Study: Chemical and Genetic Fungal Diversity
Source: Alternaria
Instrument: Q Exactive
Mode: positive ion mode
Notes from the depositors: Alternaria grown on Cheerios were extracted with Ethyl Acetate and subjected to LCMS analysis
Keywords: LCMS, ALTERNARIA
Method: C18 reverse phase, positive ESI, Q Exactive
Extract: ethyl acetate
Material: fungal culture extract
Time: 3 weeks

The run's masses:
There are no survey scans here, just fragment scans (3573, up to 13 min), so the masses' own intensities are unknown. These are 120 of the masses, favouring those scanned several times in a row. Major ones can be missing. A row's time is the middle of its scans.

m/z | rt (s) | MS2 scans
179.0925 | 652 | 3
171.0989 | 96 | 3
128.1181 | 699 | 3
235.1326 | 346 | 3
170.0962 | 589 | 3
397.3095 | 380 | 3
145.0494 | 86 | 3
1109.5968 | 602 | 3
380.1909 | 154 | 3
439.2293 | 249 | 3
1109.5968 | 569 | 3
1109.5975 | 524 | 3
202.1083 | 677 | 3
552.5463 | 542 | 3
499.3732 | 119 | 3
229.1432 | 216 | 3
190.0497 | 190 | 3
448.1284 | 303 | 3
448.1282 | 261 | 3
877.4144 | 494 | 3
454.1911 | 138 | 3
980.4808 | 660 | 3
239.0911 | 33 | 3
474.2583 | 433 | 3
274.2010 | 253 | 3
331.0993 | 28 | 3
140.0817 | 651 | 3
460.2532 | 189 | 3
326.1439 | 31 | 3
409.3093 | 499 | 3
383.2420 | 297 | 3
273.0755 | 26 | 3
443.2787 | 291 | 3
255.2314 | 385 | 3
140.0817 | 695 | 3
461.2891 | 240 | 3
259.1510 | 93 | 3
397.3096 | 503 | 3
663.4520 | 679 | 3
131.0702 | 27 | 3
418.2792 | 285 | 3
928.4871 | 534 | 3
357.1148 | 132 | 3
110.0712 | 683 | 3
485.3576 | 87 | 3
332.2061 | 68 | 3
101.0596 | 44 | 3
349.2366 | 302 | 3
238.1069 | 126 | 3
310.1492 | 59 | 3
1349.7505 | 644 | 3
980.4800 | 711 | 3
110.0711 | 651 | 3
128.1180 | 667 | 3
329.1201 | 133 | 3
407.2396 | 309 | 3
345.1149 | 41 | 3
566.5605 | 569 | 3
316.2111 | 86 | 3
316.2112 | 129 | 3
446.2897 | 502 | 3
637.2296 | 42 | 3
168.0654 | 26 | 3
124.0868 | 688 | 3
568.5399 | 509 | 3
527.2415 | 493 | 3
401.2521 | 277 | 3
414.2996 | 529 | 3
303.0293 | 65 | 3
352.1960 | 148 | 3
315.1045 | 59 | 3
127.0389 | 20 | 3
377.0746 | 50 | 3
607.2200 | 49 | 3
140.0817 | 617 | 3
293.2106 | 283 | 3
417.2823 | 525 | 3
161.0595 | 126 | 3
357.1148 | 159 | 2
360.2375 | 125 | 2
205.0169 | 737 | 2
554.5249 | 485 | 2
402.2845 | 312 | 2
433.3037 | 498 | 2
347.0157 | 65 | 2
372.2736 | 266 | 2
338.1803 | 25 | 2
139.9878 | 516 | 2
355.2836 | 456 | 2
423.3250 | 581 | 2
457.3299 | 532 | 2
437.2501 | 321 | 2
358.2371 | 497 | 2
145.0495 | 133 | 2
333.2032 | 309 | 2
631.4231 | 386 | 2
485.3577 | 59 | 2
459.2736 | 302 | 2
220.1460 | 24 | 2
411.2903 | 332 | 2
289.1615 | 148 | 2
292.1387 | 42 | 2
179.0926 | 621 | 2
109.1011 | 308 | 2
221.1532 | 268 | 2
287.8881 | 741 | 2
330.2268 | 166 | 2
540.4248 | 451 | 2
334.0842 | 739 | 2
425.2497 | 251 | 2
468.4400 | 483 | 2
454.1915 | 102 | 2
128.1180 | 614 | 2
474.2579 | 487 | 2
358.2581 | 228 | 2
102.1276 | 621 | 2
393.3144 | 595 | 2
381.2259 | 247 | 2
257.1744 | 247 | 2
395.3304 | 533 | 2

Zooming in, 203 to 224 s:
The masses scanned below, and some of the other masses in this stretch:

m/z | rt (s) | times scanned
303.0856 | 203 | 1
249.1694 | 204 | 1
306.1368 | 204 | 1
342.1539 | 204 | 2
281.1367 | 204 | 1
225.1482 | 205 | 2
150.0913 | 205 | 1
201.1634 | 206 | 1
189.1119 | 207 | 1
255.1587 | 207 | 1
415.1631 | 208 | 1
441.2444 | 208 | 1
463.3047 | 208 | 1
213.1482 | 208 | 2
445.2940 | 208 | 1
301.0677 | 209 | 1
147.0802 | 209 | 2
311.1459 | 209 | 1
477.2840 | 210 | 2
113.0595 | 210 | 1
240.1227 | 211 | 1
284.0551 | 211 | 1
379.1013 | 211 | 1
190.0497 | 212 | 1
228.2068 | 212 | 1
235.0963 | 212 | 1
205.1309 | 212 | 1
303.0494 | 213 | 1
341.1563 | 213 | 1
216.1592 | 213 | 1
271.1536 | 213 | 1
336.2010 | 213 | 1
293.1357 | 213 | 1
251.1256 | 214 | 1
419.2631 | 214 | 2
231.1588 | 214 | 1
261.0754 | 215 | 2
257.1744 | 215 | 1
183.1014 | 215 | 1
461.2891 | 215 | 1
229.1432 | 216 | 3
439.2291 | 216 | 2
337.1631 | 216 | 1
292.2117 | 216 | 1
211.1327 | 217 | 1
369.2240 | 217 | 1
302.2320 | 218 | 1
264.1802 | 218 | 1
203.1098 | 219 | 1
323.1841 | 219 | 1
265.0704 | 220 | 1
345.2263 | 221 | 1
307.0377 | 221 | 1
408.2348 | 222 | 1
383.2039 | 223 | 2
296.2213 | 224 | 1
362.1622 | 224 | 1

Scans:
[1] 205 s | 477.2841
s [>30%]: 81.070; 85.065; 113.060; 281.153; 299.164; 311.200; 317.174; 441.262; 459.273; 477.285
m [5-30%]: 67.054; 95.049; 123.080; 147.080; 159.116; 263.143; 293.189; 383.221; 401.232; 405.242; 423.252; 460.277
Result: The ion is C27H41O7+. Estimated probability 0.99.
Annotated peaks:
- 67.054 = C5H7+
- 81.070 = C6H9+
- 85.065 = C5H9O+
- 95.049 = C6H7O+
- 113.060 = C6H9O2+
- 123.080 = C8H11O+
- 147.080 = C10H11O+
- 159.116 = C12H15+
- 299.164 = C19H23O3+ loss of C8H18O4
- 311.200 = C21H27O2+ loss of C6H14O5
- 317.174 = C19H25O4+ loss of C8H16O3
- 383.221 = C24H31O4+
- 401.232 = C24H33O5+ loss of C3H8O2
- 405.242 = C27H33O3+
- 423.252 = C27H35O4+ loss of 3 H2O
- 441.262 = C27H37O5+ loss of 2 H2O
- 459.273 = C27H39O6+ loss of H2O
- 477.285 = C27H41O7+ (precursor)

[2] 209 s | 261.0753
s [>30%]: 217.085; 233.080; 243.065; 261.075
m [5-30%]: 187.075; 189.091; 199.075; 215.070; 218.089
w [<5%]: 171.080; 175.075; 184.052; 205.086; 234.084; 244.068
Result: The ion is C14H13O5+. Estimated probability 1.00.
Annotated peaks:
- 187.075 = C12H11O2+ loss of C2H2O3
- 189.091 = C12H13O2+ loss of C2O3
- 199.075 = C13H11O2+ loss of CH2O3
- 215.070 = C13H11O3+ loss of CH2O2
- 217.085 = C13H13O3+ loss of CO2
- 233.080 = C13H13O4+ loss of CO
- 243.065 = C14H11O4+ loss of H2O
- 261.075 = C14H13O5+ (precursor)

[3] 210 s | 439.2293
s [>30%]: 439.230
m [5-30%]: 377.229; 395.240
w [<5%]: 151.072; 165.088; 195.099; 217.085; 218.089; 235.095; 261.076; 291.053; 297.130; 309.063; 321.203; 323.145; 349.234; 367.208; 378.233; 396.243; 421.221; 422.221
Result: Ion C21H36NaO8+, likely [M+Na]+ of C21H36O8; structure open. Estimated probability 0.94.
Annotated peaks:
- 151.072 = C7H12NaO2+
- 195.099 = C9H16NaO3+
- 217.085 = C13H13O3+
- 235.095 = C13H15O4+
- 349.234 = C19H34NaO4+ loss of C2H2O4
- 367.208 = C18H32NaO6+ loss of C3H4O2
- 377.229 = C20H34NaO5+ loss of CH2O3
- 395.240 = C20H36NaO6+ loss of CO2
- 439.230 = C21H36NaO8+ (precursor)

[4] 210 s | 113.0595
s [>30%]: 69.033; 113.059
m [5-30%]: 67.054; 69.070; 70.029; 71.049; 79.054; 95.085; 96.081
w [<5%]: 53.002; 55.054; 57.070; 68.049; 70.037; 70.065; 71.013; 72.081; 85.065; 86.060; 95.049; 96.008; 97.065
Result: The ion is C6H9O2+. Estimated probability 1.00.
Annotated peaks:
- 57.070 = C4H9+ loss of C2O2
- 67.054 = C5H7+ loss of CH2O2
- 69.033 = C4H5O+ loss of C2H4O
- 69.070 = C5H9+ loss of CO2
- 71.049 = C4H7O+ loss of C2H2O
- 85.065 = C5H9O+ loss of CO
- 95.049 = C6H7O+ loss of H2O
- 113.059 = C6H9O2+ (precursor)
Possible structures for C6H10O3 [M+H-H2O]+ (probability):
- (Hydroxyethyl)methacrylate, C=C(C)C(=O)OCCO: 14%
- other: 86%

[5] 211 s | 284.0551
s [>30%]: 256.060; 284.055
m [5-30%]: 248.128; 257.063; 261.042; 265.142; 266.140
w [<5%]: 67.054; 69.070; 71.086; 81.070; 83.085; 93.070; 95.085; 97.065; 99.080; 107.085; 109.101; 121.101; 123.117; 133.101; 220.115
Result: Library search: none. No formula scored well. Losses from the precursor: CO to 256.060. Fragments with one fitting formula: 81.070 C6H9+.

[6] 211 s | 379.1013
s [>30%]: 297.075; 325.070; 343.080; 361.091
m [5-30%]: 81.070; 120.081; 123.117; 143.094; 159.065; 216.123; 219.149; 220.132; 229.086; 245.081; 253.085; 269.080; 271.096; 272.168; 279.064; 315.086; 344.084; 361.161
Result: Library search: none. No formula scored well. Losses from the precursor: H2O to 361.091, 2 H2O to 343.080, 3 H2O to 325.070, CH2O2 + H2O to 315.086. Fragments with one fitting formula: 159.065 C7H11O4+, 123.117 C9H15+, 120.081 C8H10N+, 81.070 C6H9+. Commonly read as 120.081 (phenylalanine immonium), though other structures fit.

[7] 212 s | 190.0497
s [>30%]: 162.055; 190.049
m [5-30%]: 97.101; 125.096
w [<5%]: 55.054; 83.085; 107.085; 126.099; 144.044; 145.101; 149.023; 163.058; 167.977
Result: Ion C10H8NO3+, likely [M+H]+ of C10H7NO3; structure open. This scan alone may not settle the call. Estimated probability 0.89.
Annotated peaks:
- 144.044 = C9H6NO+ loss of CH2O2
- 149.023 = C8H5O3+ loss of C2H3N
- 162.055 = C9H8NO2+ loss of CO
- 190.049 = C10H8NO3+ (precursor)
Possible structures for C10H7NO3 [M+H]+ (probability):
- Kynurenic acid, O=C(O)c1cc(=O)c2ccccc2[nH]1: 31%
- 8-hydroxy-2-quinolinecarboxylic acid, O=C(O)c1ccc2cccc(O)c2n1: 7%
- other: 62%

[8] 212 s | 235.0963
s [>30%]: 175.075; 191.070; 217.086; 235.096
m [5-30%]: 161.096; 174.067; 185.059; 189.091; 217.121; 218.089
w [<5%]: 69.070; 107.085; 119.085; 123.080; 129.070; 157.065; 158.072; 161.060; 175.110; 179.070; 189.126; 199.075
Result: The ion is C13H15O4+. Estimated probability 1.00.
Annotated peaks:
- 129.070 = C10H9+ loss of C3H6O4
- 161.096 = C11H13O+ loss of C2H2O3
- 175.075 = C11H11O2+ loss of C2H4O2
- 185.059 = C12H9O2+
- 189.091 = C12H13O2+ loss of CH2O2
- 191.070 = C11H11O3+ loss of C2H4O
- 217.086 = C13H13O3+ loss of H2O
- 235.096 = C13H15O4+ (precursor)

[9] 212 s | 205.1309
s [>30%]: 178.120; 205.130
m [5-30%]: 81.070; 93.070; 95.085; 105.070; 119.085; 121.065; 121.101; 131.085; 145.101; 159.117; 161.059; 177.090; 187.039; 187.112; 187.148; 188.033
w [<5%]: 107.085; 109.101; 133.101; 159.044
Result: Ion formula probably C10H18N2NaO+. This scan alone may not settle the call. Estimated probability 0.83.
Annotated peaks:
- 81.070 = C6H9+ loss of C4H9N2NaO
- 93.070 = C7H9+ loss of C3H9N2NaO
- 95.085 = C7H11+ loss of C3H7N2NaO
- 105.070 = C8H9+
- 107.085 = C8H11+ loss of C2H7N2NaO
- 109.101 = C8H13+ loss of C2H5N2NaO
- 119.085 = C9H11+
- 121.065 = C8H9O+
- 131.085 = C10H11+
- 133.101 = C10H13+
- 178.120 = C9H17NNaO+ loss of HCN
- 205.130 = C10H18N2NaO+ (precursor)

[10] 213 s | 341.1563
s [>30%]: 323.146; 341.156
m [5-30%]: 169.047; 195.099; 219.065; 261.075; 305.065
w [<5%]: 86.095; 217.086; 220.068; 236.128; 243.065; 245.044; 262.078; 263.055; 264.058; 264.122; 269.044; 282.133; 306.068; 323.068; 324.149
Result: Ion C15H26NaO7+, likely [M+Na]+ of C15H26O7; structure open. Estimated probability 0.85.
Annotated peaks:
- 169.047 = C6H10NaO4+ loss of C9H16O3
- 195.099 = C9H16NaO3+ loss of C6H10O4
- 323.146 = C15H24NaO6+ loss of H2O
- 341.156 = C15H26NaO7+ (precursor)

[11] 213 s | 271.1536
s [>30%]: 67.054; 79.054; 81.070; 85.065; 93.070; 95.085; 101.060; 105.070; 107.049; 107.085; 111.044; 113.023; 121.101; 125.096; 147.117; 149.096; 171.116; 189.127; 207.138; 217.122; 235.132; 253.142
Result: The ion is C14H23O5+. Estimated probability 0.98.
Annotated peaks:
- 67.054 = C5H7+
- 79.054 = C6H7+ loss of C8H16O5
- 81.070 = C6H9+ loss of C8H14O5
- 85.065 = C5H9O+ loss of C9H14O4
- 93.070 = C7H9+ loss of C7H14O5
- 95.085 = C7H11+ loss of C7H12O5
- 101.060 = C5H9O2+ loss of C9H14O3
- 105.070 = C8H9+ loss of C6H14O5
- 107.049 = C7H7O+ loss of C7H16O4
- 107.085 = C8H11+ loss of C6H12O5
- 111.044 = C6H7O2+ loss of C8H16O3
- 113.023 = C5H5O3+ loss of C9H18O2
- 125.096 = C8H13O+ loss of C6H10O4
- 147.117 = C11H15+ loss of C3H8O5
- 149.096 = C10H13O+ loss of C4H10O4
- 171.116 = C13H15+
- 189.127 = C13H17O+
- 207.138 = C13H19O2+ loss of CH2O2 + H2O
- 217.122 = C14H17O2+ loss of 3 H2O
- 235.132 = C14H19O3+ loss of 2 H2O
- 253.142 = C14H21O4+ loss of H2O

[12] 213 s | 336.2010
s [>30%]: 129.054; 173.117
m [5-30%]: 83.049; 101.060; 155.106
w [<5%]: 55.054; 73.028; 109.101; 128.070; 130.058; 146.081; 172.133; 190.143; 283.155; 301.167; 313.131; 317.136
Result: Comes out with scan 10, and the two masses fit one molecule, C15H26O7, as [M+Na]+ there and [M+NH4]+ here. So this ion is probably C15H30NO7+.
Annotated peaks:
- 83.049 = C5H7O+
- 101.060 = C5H9O2+
- 109.101 = C8H13+
- 129.054 = C6H9O3+
- 155.106 = C9H15O2+ loss of C6H15NO5
- 173.117 = C9H17O3+ loss of C6H13NO4

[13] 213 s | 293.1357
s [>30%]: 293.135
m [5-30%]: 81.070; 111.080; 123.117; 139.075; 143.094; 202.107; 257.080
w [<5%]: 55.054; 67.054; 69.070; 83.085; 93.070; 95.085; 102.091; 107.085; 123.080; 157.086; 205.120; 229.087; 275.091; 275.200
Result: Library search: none. No formula scored well. Fragments with one fitting formula: 157.086 C8H13O3+, 139.075 C8H11O2+, 123.117 C9H15+, 123.080 C8H11O+, 111.080 C7H11O+, 107.085 C8H11+, 102.091 C5H12NO+, 95.085 C7H11+, 93.070 C7H9+, 83.085 C6H11+, 81.070 C6H9+, 69.070 C5H9+, 67.054 C5H7+, 55.054 C4H7+.

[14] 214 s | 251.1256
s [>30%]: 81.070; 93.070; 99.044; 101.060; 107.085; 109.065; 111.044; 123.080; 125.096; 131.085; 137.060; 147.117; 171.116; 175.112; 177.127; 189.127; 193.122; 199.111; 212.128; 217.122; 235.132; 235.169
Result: Ion formula probably C12H20NaO4+. Another ion of the same compound would help confirm this. Estimated probability 0.86.
Annotated peaks:
- 81.070 = C6H9+ loss of C6H11NaO4
- 93.070 = C7H9+ loss of C5H11NaO4
- 99.044 = C5H7O2+ loss of C7H13NaO2
- 101.060 = C5H9O2+ loss of C7H11NaO2
- 107.085 = C8H11+ loss of C4H9NaO4
- 109.065 = C7H9O+ loss of C5H11NaO3
- 111.044 = C6H7O2+ loss of C6H13NaO2
- 123.080 = C8H11O+ loss of C4H9NaO3
- 125.096 = C8H13O+ loss of C4H7NaO3
- 131.085 = C10H11+
- 137.060 = C8H9O2+
- 147.117 = C11H15+
- 175.112 = C12H15O+
- 177.127 = C12H17O+
- 193.122 = C12H17O2+

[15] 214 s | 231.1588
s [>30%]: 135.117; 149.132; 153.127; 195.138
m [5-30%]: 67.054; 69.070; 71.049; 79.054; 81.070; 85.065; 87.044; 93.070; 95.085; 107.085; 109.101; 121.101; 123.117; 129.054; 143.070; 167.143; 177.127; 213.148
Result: Ion C12H23O4+, likely [M+H]+ of C12H22O4; structure open. Estimated probability 0.96.
Annotated peaks:
- 67.054 = C5H7+ loss of C7H16O4
- 69.070 = C5H9+ loss of C7H14O4
- 71.049 = C4H7O+ loss of C8H16O3
- 79.054 = C6H7+
- 81.070 = C6H9+ loss of C6H14O4
- 85.065 = C5H9O+ loss of C7H14O3
- 87.044 = C4H7O2+ loss of C8H16O2
- 93.070 = C7H9+
- 95.085 = C7H11+ loss of C5H12O4
- 107.085 = C8H11+
- 109.101 = C8H13+ loss of C4H10O4
- 123.117 = C9H15+ loss of C3H8O4
- 129.054 = C6H9O3+ loss of C6H14O
- 135.117 = C10H15+
- 143.070 = C7H11O3+ loss of C5H12O
- 149.132 = C11H17+
- 153.127 = C10H17O+ loss of C2H6O3
- 167.143 = C11H19O+ loss of CH2O2 + H2O
- 177.127 = C12H17O+ loss of 3 H2O
- 195.138 = C12H19O2+ loss of 2 H2O
- 213.148 = C12H21O3+ loss of H2O

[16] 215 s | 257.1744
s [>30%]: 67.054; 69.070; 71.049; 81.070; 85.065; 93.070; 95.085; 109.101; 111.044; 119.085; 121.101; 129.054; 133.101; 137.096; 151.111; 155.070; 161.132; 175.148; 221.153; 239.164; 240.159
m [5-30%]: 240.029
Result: The ion is C14H25O4+. Estimated probability 0.99.
Annotated peaks:
- 67.054 = C5H7+ loss of C9H18O4
- 69.070 = C5H9+ loss of C9H16O4
- 71.049 = C4H7O+ loss of C10H18O3
- 81.070 = C6H9+ loss of C8H16O4
- 85.065 = C5H9O+ loss of C9H16O3
- 93.070 = C7H9+ loss of C7H16O4
- 95.085 = C7H11+ loss of C7H14O4
- 109.101 = C8H13+ loss of C6H12O4
- 111.044 = C6H7O2+ loss of C8H18O2
- 119.085 = C9H11+
- 129.054 = C6H9O3+ loss of C8H16O
- 133.101 = C10H13+
- 137.096 = C9H13O+ loss of C5H12O3
- 151.111 = C10H15O+ loss of C4H10O3
- 155.070 = C8H11O3+ loss of C6H14O
- 161.132 = C12H17+
- 175.148 = C13H19+
- 221.153 = C14H21O2+ loss of 2 H2O
- 239.164 = C14H23O3+ loss of H2O

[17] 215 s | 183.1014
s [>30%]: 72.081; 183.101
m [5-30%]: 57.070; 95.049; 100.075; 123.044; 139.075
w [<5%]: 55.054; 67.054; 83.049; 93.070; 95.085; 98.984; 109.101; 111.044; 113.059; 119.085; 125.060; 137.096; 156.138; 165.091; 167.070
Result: The ion is C10H15O3+.

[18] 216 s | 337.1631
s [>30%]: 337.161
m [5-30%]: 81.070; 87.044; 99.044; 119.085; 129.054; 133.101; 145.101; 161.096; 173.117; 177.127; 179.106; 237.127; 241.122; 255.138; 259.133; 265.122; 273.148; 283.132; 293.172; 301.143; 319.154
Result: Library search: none. Ranked ion formulas (unconfirmed): C18H25O6+, score 0.89. The first would be C18H24O6 as [M+H]+. Assuming C18H25O6+: fragment formulas: 319.154 C18H23O5+, 301.143 C18H21O4+, 283.132 C18H19O3+, 273.148 C17H21O3+, 265.122 C18H17O2+, 259.133 C16H19O3+, 255.138 C17H19O2+, 241.122 C16H17O2+, 237.127 C17H17O+, 179.106 C11H15O2+, 177.127 C12H17O+, 173.117 C9H17O3+, 161.096 C11H13O+, 145.101 C11H13+, 133.101 C10H13+, 129.054 C6H9O3+, 119.085 C9H11+, 99.044 C5H7O2+, 87.044 C4H7O2+, 81.070 C6H9+. Losses from the precursor: H2O to 319.154, 2 H2O to 301.143, 3 H2O to 283.132, CH2O2 + H2O to 273.148.

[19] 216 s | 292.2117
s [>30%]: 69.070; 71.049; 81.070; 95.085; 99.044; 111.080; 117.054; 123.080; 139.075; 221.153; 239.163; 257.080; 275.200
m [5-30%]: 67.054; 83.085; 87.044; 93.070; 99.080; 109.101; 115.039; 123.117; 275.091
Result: A weak lead: FA 14:1;O3, C14H26O5, [M+NH4]+. Estimated probability 0.70.
Annotated peaks:
- 67.054 = C5H7+
- 69.070 = C5H9+
- 71.049 = C4H7O+
- 81.070 = C6H9+
- 83.085 = C6H11+
- 87.044 = C4H7O2+
- 93.070 = C7H9+
- 95.085 = C7H11+
- 99.044 = C5H7O2+
- 99.080 = C6H11O+ loss of C8H19NO4
- 109.101 = C8H13+
- 111.080 = C7H11O+
- 115.039 = C5H7O3+
- 117.054 = C5H9O3+ loss of C9H21NO2
- 123.080 = C8H11O+
- 123.117 = C9H15+
- 139.075 = C8H11O2+
- 221.153 = C14H21O2+
- 239.163 = C14H23O3+ loss of 2 H2O + NH3

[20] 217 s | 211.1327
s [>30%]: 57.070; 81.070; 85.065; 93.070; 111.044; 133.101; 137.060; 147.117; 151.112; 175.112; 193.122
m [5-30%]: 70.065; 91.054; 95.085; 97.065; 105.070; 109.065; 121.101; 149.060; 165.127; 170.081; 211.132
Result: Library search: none. No formula scored well. Losses from the precursor: H2O to 193.122, 2 H2O to 175.112, C2H4O2 to 151.112, CH2O2 + H2O to 147.117. Fragments with one fitting formula: 165.127 C11H17O+, 151.112 C10H15O+, 147.117 C11H15+, 137.060 C8H9O2+, 133.101 C10H13+, 111.044 C6H7O2+, 109.065 C7H9O+, 105.070 C8H9+, 97.065 C6H9O+, 95.085 C7H11+, 93.070 C7H9+, 91.054 C7H7+, 85.065 C5H9O+, 81.070 C6H9+, 57.070 C4H9+. Commonly read as 91.054 (benzyl or tropylium), though other structures fit.

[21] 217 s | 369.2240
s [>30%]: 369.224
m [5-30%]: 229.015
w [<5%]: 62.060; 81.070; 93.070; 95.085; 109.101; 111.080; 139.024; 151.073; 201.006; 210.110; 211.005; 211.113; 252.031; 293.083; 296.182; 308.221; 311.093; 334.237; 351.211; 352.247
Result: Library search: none. No formula scored well. Fragments with one fitting formula: 111.080 C7H11O+, 109.101 C8H13+, 95.085 C7H11+, 93.070 C7H9+, 81.070 C6H9+, 62.060 C2H8NO+.

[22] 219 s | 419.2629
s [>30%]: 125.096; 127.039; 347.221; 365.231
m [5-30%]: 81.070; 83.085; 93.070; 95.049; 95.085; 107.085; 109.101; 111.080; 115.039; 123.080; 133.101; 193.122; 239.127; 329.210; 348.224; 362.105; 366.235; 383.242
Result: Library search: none. Ranked ion formulas (unconfirmed): C21H39O8+, score 0.71. The first would be C21H38O8 as [M+H]+. Assuming C21H39O8+: fragment formulas: 383.242 C21H35O6+, 365.231 C21H33O5+, 347.221 C21H31O4+, 329.210 C21H29O3+, 193.122 C12H17O2+, 133.101 C10H13+, 127.039 C6H7O3+, 125.096 C8H13O+, 123.080 C8H11O+, 115.039 C5H7O3+, 111.080 C7H11O+, 109.101 C8H13+, 107.085 C8H11+, 95.085 C7H11+, 95.049 C6H7O+, 93.070 C7H9+, 83.085 C6H11+, 81.070 C6H9+. Losses from the precursor: 2 H2O to 383.242, 3 H2O to 365.231.

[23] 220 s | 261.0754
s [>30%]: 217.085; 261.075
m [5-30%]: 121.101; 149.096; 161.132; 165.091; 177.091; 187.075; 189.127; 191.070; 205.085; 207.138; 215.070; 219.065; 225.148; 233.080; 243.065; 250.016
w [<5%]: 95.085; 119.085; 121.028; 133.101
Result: The ion is C14H13O5+. Estimated probability 0.99.
Annotated peaks:
- 121.028 = C7H5O2+ loss of C7H8O3
- 177.091 = C11H13O2+ loss of C3O3
- 187.075 = C12H11O2+ loss of C2H2O3
- 191.070 = C11H11O3+ loss of C3H2O2
- 205.085 = C12H13O3+ loss of C2O2
- 215.070 = C13H11O3+ loss of CH2O2
- 217.085 = C13H13O3+ loss of CO2
- 219.065 = C12H11O4+ loss of C2H2O
- 233.080 = C13H13O4+ loss of CO
- 243.065 = C14H11O4+ loss of H2O
- 261.075 = C14H13O5+ (precursor)

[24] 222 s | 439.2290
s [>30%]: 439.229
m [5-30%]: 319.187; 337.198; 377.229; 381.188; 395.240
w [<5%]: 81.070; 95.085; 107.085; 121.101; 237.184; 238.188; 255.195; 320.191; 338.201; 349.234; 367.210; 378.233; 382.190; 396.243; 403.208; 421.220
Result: Ion C21H36NaO8+, likely [M+Na]+ of C21H36O8; structure open. Estimated probability 0.96.
Annotated peaks:
- 81.070 = C6H9+
- 95.085 = C7H11+
- 107.085 = C8H11+
- 237.184 = C15H25O2+
- 255.195 = C15H27O3+ loss of C6H9NaO5
- 319.187 = C17H28NaO4+ loss of C4H8O4
- 337.198 = C17H30NaO5+ loss of C4H6O3
- 349.234 = C19H34NaO4+ loss of C2H2O4
- 367.210 = C18H32NaO6+ loss of C3H4O2
- 377.229 = C20H34NaO5+ loss of CH2O3
- 381.188 = C18H30NaO7+ loss of C3H6O
- 395.240 = C20H36NaO6+ loss of CO2
- 421.220 = C21H34NaO7+ loss of H2O
- 439.229 = C21H36NaO8+ (precursor)

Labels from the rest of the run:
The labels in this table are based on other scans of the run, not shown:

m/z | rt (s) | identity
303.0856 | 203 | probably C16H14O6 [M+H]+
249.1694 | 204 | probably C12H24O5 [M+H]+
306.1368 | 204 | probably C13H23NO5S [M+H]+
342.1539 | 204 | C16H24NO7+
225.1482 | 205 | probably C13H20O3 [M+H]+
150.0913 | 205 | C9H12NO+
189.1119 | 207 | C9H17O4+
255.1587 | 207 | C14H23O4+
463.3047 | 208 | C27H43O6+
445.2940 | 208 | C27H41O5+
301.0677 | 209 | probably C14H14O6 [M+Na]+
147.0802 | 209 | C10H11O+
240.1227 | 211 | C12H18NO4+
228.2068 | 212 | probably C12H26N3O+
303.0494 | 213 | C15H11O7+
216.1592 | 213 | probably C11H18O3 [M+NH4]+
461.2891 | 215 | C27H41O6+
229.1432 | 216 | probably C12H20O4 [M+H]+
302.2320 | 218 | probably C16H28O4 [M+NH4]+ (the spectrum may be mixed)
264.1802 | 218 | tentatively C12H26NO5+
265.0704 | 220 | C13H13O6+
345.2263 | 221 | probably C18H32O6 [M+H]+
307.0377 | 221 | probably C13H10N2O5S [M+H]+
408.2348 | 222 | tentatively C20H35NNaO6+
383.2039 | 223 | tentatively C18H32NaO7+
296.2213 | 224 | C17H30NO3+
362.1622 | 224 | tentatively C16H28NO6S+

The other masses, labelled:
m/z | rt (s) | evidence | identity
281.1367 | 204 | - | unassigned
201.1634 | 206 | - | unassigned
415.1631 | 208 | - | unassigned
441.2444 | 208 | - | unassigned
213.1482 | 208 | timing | probably [M+H-2H2O]+ of the molecule that gives 249.1694 (C12H24O5)
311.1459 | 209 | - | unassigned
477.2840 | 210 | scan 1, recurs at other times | C27H41O7+ (perhaps background, or a peak's tail)
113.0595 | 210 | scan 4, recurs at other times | C6H9O2+ (perhaps background, or a peak's tail)
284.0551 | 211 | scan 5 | unassigned
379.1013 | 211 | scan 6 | unassigned
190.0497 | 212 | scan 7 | probably C10H7NO3 [M+H]+
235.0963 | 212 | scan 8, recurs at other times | C13H15O4+ (perhaps background, or a peak's tail)
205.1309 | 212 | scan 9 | tentatively C10H18N2NaO+
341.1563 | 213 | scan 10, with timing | probably [M+Na]+ of the molecule that gives 336.2010 (C15H26O7)
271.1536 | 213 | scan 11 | C14H23O5+
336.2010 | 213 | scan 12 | probably C15H26O7 [M+NH4]+
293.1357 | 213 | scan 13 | unassigned
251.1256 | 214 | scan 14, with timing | probably [M+Na]+ of the molecule that gives 229.1432 (C12H20O4)
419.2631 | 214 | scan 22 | unassigned
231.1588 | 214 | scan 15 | probably C12H22O4 [M+H]+
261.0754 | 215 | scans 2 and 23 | C14H13O5+
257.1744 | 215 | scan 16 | C14H25O4+, in a PEG-type series, so probably a contaminant
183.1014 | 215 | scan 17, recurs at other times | probably C10H15O3+ (perhaps background, or a peak's tail)
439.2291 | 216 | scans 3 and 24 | probably C21H36O8 [M+Na]+
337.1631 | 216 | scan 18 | unassigned
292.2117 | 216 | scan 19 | tentatively FA 14:1;O3, C14H26O5 [M+NH4]+
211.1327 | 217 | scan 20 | unassigned
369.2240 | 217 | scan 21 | unassigned
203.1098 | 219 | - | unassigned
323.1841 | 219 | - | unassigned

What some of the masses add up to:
- At 204 s, 2 masses probably come from one molecule, C12H24O5: 249.1694 [M+H]+ and 213.1482 [M+H-2H2O]+.
- At 213 s, 2 masses probably come from one molecule, C15H26O7: 336.2010 [M+NH4]+ and 341.1563 [M+Na]+.
- At 216 s, 2 masses probably come from one molecule, C12H20O4: 229.1432 [M+H]+ and 251.1256 [M+Na]+.